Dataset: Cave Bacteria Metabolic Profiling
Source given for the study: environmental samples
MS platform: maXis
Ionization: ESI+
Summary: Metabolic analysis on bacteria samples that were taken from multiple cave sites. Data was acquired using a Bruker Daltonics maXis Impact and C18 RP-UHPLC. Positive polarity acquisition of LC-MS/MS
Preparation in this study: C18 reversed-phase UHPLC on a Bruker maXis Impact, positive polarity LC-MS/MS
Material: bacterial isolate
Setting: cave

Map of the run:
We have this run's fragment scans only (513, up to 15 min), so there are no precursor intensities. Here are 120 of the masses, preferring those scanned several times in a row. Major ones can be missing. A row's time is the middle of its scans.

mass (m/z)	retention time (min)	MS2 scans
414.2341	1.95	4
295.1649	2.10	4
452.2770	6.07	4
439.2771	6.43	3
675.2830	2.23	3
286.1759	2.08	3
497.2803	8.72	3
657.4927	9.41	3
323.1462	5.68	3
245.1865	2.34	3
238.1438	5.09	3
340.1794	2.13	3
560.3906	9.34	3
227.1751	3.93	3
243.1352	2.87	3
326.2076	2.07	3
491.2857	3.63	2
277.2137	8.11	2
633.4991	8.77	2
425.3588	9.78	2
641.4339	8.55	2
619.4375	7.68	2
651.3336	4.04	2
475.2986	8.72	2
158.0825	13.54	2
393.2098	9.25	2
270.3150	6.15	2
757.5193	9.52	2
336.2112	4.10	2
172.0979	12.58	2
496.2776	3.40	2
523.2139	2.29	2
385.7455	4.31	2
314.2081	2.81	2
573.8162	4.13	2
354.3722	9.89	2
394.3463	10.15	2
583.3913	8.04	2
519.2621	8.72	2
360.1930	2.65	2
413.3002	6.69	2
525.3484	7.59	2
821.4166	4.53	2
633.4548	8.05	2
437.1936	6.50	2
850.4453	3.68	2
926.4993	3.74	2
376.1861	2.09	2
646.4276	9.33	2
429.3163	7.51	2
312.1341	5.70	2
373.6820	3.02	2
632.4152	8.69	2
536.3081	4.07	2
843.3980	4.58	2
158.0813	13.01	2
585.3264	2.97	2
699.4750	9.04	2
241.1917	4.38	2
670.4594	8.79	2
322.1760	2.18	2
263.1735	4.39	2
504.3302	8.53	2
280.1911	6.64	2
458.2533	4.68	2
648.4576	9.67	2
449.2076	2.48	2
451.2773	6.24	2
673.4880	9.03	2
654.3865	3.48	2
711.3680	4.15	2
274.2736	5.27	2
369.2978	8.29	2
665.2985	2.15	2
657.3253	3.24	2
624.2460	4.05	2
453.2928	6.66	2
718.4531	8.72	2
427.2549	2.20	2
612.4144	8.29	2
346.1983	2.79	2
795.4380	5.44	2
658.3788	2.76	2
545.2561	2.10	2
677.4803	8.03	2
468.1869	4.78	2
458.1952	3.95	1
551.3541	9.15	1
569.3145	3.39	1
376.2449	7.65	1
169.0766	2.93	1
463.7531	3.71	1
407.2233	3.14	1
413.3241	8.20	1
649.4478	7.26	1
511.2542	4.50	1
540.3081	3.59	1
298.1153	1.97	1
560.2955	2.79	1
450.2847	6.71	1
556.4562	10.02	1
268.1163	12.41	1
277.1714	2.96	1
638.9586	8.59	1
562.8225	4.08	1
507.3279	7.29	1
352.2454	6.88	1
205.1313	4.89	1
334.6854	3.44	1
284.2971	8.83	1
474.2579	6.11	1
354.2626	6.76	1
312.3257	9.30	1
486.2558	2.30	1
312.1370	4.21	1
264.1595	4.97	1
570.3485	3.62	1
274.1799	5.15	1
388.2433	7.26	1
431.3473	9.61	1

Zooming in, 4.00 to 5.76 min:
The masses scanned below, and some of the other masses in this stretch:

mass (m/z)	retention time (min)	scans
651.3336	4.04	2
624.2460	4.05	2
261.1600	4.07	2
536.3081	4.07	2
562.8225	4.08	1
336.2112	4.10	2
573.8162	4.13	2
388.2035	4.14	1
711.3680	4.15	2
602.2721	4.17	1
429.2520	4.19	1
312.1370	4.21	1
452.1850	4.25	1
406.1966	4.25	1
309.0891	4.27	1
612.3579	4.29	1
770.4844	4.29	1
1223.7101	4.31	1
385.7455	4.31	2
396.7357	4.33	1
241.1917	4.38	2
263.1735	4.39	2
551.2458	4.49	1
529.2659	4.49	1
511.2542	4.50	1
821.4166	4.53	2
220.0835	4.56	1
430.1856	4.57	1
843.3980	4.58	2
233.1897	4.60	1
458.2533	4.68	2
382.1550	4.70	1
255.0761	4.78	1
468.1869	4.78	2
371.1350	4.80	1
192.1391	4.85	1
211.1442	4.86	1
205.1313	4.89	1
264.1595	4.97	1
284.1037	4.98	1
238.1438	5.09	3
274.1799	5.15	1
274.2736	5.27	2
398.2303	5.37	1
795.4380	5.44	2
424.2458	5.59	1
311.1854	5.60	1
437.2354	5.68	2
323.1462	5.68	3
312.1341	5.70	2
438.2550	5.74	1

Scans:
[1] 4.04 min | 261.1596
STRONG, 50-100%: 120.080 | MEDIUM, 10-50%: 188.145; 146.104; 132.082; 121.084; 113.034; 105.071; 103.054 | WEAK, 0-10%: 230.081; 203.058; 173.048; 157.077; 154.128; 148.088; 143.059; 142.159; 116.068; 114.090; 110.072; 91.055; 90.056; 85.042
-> Likely formula C15H20N2O2 ([M+H]+, ion C15H21N2O2+). Likely class: Carboxylic acids and derivatives.
Fragment ions: 90.056 = C3H8NO2+ | 91.055 = C7H7+ | 103.054 = C8H7+ | 105.071 = C8H9+ | 113.034 = C4H5N2O2+ | 114.090 = C6H12NO+ | 120.080 = C8H10N+ | 132.082 = C9H10N+ | 143.059 = C9H7N2+ | 157.077 = C10H9N2+ | 188.145 = C13H18N+

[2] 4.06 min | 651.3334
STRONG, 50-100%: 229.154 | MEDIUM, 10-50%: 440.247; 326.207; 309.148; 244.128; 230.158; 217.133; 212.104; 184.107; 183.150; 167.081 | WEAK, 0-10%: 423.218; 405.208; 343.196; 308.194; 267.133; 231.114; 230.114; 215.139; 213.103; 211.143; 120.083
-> Best ion formula, uncertain: C30H47N6O10+. This scan alone may not settle the call.
Fragment ions: 120.083 = C8H10N+ | 167.081 = C8H11N2O2+ | 183.150 = C10H19N2O+ | 212.104 = C9H14N3O3+ | 213.103 = C13H13N2O+ | 215.139 = C10H19N2O3+ | 217.133 = C13H17N2O+ | 229.154 = C11H21N2O3+ | 230.114 = C9H16N3O4+ | 231.114 = C13H15N2O2+

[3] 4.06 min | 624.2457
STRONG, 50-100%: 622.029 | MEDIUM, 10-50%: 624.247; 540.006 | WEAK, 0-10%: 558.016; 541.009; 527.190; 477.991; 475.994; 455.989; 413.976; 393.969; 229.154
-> The ion is C29H39N5NaO7S+. This scan alone may not settle the call. Much of the strong signal is not assigned to this ion.

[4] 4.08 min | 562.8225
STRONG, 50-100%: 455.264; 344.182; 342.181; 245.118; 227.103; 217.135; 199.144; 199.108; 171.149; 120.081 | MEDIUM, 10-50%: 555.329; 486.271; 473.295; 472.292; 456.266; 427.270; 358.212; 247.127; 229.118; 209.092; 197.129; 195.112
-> Unknown.

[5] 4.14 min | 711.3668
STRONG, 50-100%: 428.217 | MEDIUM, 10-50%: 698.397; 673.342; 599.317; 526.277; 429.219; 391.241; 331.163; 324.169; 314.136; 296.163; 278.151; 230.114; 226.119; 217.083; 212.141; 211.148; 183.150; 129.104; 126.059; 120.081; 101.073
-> Low-mass fragments fit 101.073 C4H9N2O+.

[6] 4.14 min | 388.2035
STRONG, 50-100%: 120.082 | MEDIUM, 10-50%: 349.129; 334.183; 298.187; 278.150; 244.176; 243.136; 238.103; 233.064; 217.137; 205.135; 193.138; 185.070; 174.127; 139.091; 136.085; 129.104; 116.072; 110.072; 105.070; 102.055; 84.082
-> Low-mass fragments fit 129.104 C6H13N2O+, 116.072 C5H10NO2+, 102.055 C4H8NO2+, 84.082 C5H10N+.

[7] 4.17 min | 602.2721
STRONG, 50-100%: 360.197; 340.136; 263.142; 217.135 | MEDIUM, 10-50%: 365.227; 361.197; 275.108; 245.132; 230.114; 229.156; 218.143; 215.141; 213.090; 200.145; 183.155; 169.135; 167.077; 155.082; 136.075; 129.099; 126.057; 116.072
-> Low-mass fragments fit 116.072 C5H10NO2+.

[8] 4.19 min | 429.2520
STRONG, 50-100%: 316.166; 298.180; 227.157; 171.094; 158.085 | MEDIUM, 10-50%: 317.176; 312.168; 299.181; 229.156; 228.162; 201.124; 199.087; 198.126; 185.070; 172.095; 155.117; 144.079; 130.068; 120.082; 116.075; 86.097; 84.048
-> Likely formula C23H32N4O4 ([M+H]+, ion C23H33N4O4+). This scan alone may not settle the call.
Fragment ions: 86.097 = C5H12N+ | 120.082 = C8H10N+ | 144.079 = C10H10N+ | 155.117 = C8H15N2O+ | 185.070 = C11H9N2O+ | 198.126 = C14H16N+ | 199.087 = C12H11N2O+ | 201.124 = C9H17N2O3+ | 229.156 = C11H21N2O3+ | 312.168 = C18H22N3O2+ | 316.166 = C17H22N3O3+

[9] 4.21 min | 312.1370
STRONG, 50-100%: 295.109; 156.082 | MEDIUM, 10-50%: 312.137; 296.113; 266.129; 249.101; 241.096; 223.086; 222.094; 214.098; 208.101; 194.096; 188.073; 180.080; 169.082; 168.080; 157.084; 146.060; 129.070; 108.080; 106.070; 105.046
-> Best ion formula, uncertain: C17H18N3O3+. This scan alone may not settle the call.
Fragment ions: 105.046 = C6H5N2+ | 108.080 = C7H10N+ | 129.070 = C10H9+ | 146.060 = C9H8NO+ | 156.082 = C11H10N+ | 168.080 = C12H10N+ | 180.080 = C13H10N+ | 194.096 = C14H12N+ | 214.098 = C12H12N3O+ | 222.094 = C15H12NO+ | 223.086 = C14H11N2O+ | 241.096 = C14H13N2O2+ | 249.101 = C16H13N2O+ | 266.129 = C16H16N3O+ | 295.109 = C17H15N2O3+ | 312.137 = C17H18N3O3+ (precursor)

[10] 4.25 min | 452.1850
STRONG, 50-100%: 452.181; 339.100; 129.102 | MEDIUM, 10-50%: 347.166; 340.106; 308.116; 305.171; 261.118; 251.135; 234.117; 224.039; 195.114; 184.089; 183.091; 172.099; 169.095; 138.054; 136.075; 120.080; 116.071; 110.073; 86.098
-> Best ion formula, uncertain: C19H31N3NaO6S+. Another ion of the same compound would help confirm this.
Fragment ions: 86.098 = C5H12N+ | 116.071 = C5H10NO2+ | 129.102 = C6H13N2O+ | 136.075 = C8H10NO+ | 169.095 = C6H14N2NaO2+ | 224.039 = C10H10NO3S+ | 234.117 = C10H20NO3S+ | 251.135 = C11H20N2NaO3+ | 452.181 = C19H31N3NaO6S+ (precursor)

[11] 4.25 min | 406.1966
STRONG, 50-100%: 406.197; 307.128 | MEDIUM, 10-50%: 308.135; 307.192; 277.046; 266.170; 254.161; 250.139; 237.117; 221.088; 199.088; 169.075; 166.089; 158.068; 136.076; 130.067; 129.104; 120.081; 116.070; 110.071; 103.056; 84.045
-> Best ion formula, uncertain: C20H28N3O6+. Another ion of the same compound would help confirm this.
Fragment ions: 84.045 = C4H6NO+ | 103.056 = C8H7+ | 110.071 = C5H8N3+ | 116.070 = C5H10NO2+ | 120.081 = C8H10N+ | 129.104 = C6H13N2O+ | 136.076 = C8H10NO+ | 169.075 = C11H9N2+ | 199.088 = C12H11N2O+ | 250.139 = C9H20N3O5+ | 277.046 = C12H9N2O6+ | 307.128 = C15H19N2O5+ | 307.192 = C18H27O4+ | 406.197 = C20H28N3O6+ (precursor)

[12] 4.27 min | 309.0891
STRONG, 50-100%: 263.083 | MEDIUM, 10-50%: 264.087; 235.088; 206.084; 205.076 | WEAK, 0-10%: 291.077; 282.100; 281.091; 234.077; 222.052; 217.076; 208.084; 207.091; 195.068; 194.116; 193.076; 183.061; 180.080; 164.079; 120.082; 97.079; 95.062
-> Likely Flazin, O=C(O)c1cc2c([nH]c3ccccc32)c(-c2ccc(CO)o2)n1 (C17H12N2O4, [M+H]+). Likely class: Harmala alkaloids.
Fragment ions: 95.062 = C5H7N2+ | 180.080 = C13H10N+ | 193.076 = C13H9N2+ | 205.076 = C14H9N2+ | 217.076 = C15H9N2+ | 235.088 = C15H11N2O+ | 263.083 = C16H11N2O2+ | 281.091 = C16H13N2O3+ | 291.077 = C17H11N2O3+
Chance of each structure for C17H12N2O4 [M+H]+: Flazin, O=C(O)c1cc2c([nH]c3ccccc32)c(-c2ccc(CO)o2)n1 (77%) | something else (23%)

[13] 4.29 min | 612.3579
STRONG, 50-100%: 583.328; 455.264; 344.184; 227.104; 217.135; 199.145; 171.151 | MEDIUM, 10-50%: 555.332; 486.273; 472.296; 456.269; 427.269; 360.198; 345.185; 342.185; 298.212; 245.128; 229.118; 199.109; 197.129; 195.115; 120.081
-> Unknown.

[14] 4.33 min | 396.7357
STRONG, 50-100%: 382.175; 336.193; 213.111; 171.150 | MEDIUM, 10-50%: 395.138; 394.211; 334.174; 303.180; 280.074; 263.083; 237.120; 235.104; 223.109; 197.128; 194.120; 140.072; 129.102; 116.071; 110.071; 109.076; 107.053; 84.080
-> Low-mass fragments fit 116.071 C5H10NO2+, 84.080 C5H10N+.

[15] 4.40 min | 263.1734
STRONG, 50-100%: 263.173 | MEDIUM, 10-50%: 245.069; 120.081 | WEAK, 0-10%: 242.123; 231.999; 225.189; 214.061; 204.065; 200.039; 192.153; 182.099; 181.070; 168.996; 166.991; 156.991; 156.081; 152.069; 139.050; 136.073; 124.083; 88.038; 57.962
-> The ion is C13H24N2NaO2+. Another ion of the same compound would help confirm this.

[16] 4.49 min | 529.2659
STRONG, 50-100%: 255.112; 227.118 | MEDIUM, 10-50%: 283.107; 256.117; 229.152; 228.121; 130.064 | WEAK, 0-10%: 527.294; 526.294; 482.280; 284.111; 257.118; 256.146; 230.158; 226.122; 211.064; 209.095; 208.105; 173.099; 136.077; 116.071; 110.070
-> Best ion formula, uncertain: C27H37N4O7+. Another ion of the same compound would help confirm this.
Fragment ions: 110.070 = C5H8N3+ | 130.064 = C9H8N+ | 136.077 = C8H10NO+ | 227.118 = C14H15N2O+ | 255.112 = C15H15N2O2+

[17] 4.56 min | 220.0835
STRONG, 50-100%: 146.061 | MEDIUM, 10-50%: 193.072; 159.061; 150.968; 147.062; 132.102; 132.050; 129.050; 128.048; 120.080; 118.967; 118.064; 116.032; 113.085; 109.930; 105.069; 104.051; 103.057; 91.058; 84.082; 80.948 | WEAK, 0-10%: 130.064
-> Precursor loses HCN to 193.072. Low-mass fragments fit 84.082 C5H10N+.

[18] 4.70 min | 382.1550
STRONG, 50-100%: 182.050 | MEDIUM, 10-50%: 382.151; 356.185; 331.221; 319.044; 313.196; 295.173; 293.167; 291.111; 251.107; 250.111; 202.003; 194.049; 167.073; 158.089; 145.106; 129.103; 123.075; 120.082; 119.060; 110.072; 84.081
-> [M+H]+ of C16H23N5O4S; best candidate, uncertain: CSc1nc(NCC=C(C)C)c2ncn(C3OC(CO)C(O)C3O)c2n1.
Fragment ions: 84.081 = C5H10N+ | 110.072 = C5H8N3+ | 119.060 = C7H7N2+ | 120.082 = C8H10N+ | 129.103 = C6H13N2O+ | 145.106 = C8H17S+ | 167.073 = C6H15O3S+ | 382.151 = C16H24N5O4S+ (precursor)
Chance of each structure for C16H23N5O4S [M+H]+: CSc1nc(NCC=C(C)C)c2ncn(C3OC(CO)C(O)C3O)c2n1 (68%) | something else (32%)

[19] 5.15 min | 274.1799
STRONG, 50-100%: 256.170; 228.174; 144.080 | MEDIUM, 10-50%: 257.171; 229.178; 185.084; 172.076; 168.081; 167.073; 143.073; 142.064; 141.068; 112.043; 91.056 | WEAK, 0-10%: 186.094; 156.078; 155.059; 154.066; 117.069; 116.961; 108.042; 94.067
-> Likely formula C17H23NO2 ([M+H]+, ion C17H24NO2+).
Fragment ions: 91.056 = C7H7+ | 94.067 = C6H8N+ | 117.069 = C9H9+ | 142.064 = C10H8N+ | 144.080 = C10H10N+ | 172.076 = C11H10NO+ | 228.174 = C16H22N+ | 256.170 = C17H22NO+

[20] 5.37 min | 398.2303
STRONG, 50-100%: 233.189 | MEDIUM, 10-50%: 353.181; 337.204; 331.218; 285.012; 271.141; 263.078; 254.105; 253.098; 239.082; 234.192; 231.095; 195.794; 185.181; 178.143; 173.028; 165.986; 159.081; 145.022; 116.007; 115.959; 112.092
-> Best ion formula, uncertain: C17H37NO7P+. This scan alone may not settle the call. Much of the strong signal is not assigned to this ion.

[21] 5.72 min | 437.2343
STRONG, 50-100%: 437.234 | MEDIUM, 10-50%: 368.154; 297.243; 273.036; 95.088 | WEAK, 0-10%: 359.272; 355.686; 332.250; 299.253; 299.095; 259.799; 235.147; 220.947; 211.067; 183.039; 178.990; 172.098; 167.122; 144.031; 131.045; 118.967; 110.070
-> Not annotated.

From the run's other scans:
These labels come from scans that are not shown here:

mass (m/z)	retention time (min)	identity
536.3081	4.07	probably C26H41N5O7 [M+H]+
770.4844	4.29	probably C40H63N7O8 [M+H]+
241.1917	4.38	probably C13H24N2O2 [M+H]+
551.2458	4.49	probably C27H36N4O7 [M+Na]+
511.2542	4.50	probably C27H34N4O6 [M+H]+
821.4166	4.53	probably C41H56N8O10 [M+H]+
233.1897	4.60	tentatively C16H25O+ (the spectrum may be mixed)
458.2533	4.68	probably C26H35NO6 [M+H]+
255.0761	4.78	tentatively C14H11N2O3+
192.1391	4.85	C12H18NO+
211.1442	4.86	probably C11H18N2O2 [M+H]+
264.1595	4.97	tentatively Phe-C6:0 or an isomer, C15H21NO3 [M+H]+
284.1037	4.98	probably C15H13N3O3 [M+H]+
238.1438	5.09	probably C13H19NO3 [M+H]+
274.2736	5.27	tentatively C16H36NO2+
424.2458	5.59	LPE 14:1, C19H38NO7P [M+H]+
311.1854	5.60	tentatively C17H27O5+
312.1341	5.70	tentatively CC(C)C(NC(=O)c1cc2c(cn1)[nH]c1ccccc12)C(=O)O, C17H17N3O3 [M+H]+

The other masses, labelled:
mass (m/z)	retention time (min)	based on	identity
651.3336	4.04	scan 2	tentatively C30H47N6O10+
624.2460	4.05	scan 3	probably C29H39N5NaO7S+ (the spectrum may be mixed)
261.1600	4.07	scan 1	probably C15H20N2O2 [M+H]+
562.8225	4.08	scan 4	no label
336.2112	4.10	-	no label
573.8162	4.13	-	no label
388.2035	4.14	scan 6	no label
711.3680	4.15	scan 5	no label
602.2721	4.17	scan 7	no label
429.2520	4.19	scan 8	probably C23H32N4O4 [M+H]+
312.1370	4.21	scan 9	tentatively C17H18N3O3+
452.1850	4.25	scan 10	tentatively C19H31N3NaO6S+
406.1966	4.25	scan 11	tentatively C20H28N3O6+
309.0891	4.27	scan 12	likely Flazin, C17H12N2O4 [M+H]+
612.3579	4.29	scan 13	no label
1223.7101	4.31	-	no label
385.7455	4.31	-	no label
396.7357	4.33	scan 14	no label
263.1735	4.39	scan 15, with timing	probably [M+Na]+ of the molecule that gives 241.1917 (C13H24N2O2)
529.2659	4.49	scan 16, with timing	probably [M+H]+ of the molecule that gives 551.2458 (C27H36N4O7)
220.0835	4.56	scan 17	no label
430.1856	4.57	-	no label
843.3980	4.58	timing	probably [M+Na]+ of the molecule that gives 821.4166 (C41H56N8O10)
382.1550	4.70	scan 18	tentatively CSc1nc(NCC=C(C)C)c2ncn(C3OC(CO)C(O)C3O)c2n1, C16H23N5O4S [M+H]+
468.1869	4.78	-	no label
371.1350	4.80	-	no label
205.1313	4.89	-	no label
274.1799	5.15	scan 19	probably C17H23NO2 [M+H]+
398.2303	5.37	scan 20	tentatively C17H37NO7P+ (the spectrum may be mixed)
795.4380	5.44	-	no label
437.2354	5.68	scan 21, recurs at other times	no label (perhaps background, or a peak's tail)
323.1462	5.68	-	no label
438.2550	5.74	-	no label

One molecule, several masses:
- At 4.38 min, 2 masses probably come from one molecule, C13H24N2O2: 241.1917 [M+H]+ and 263.1735 [M+Na]+.
- At 4.49 min, 2 masses probably come from one molecule, C27H36N4O7: 551.2458 [M+Na]+ and 529.2659 [M+H]+.
- At 4.53 min, 2 masses probably come from one molecule, C41H56N8O10: 821.4166 [M+H]+ and 843.3980 [M+Na]+.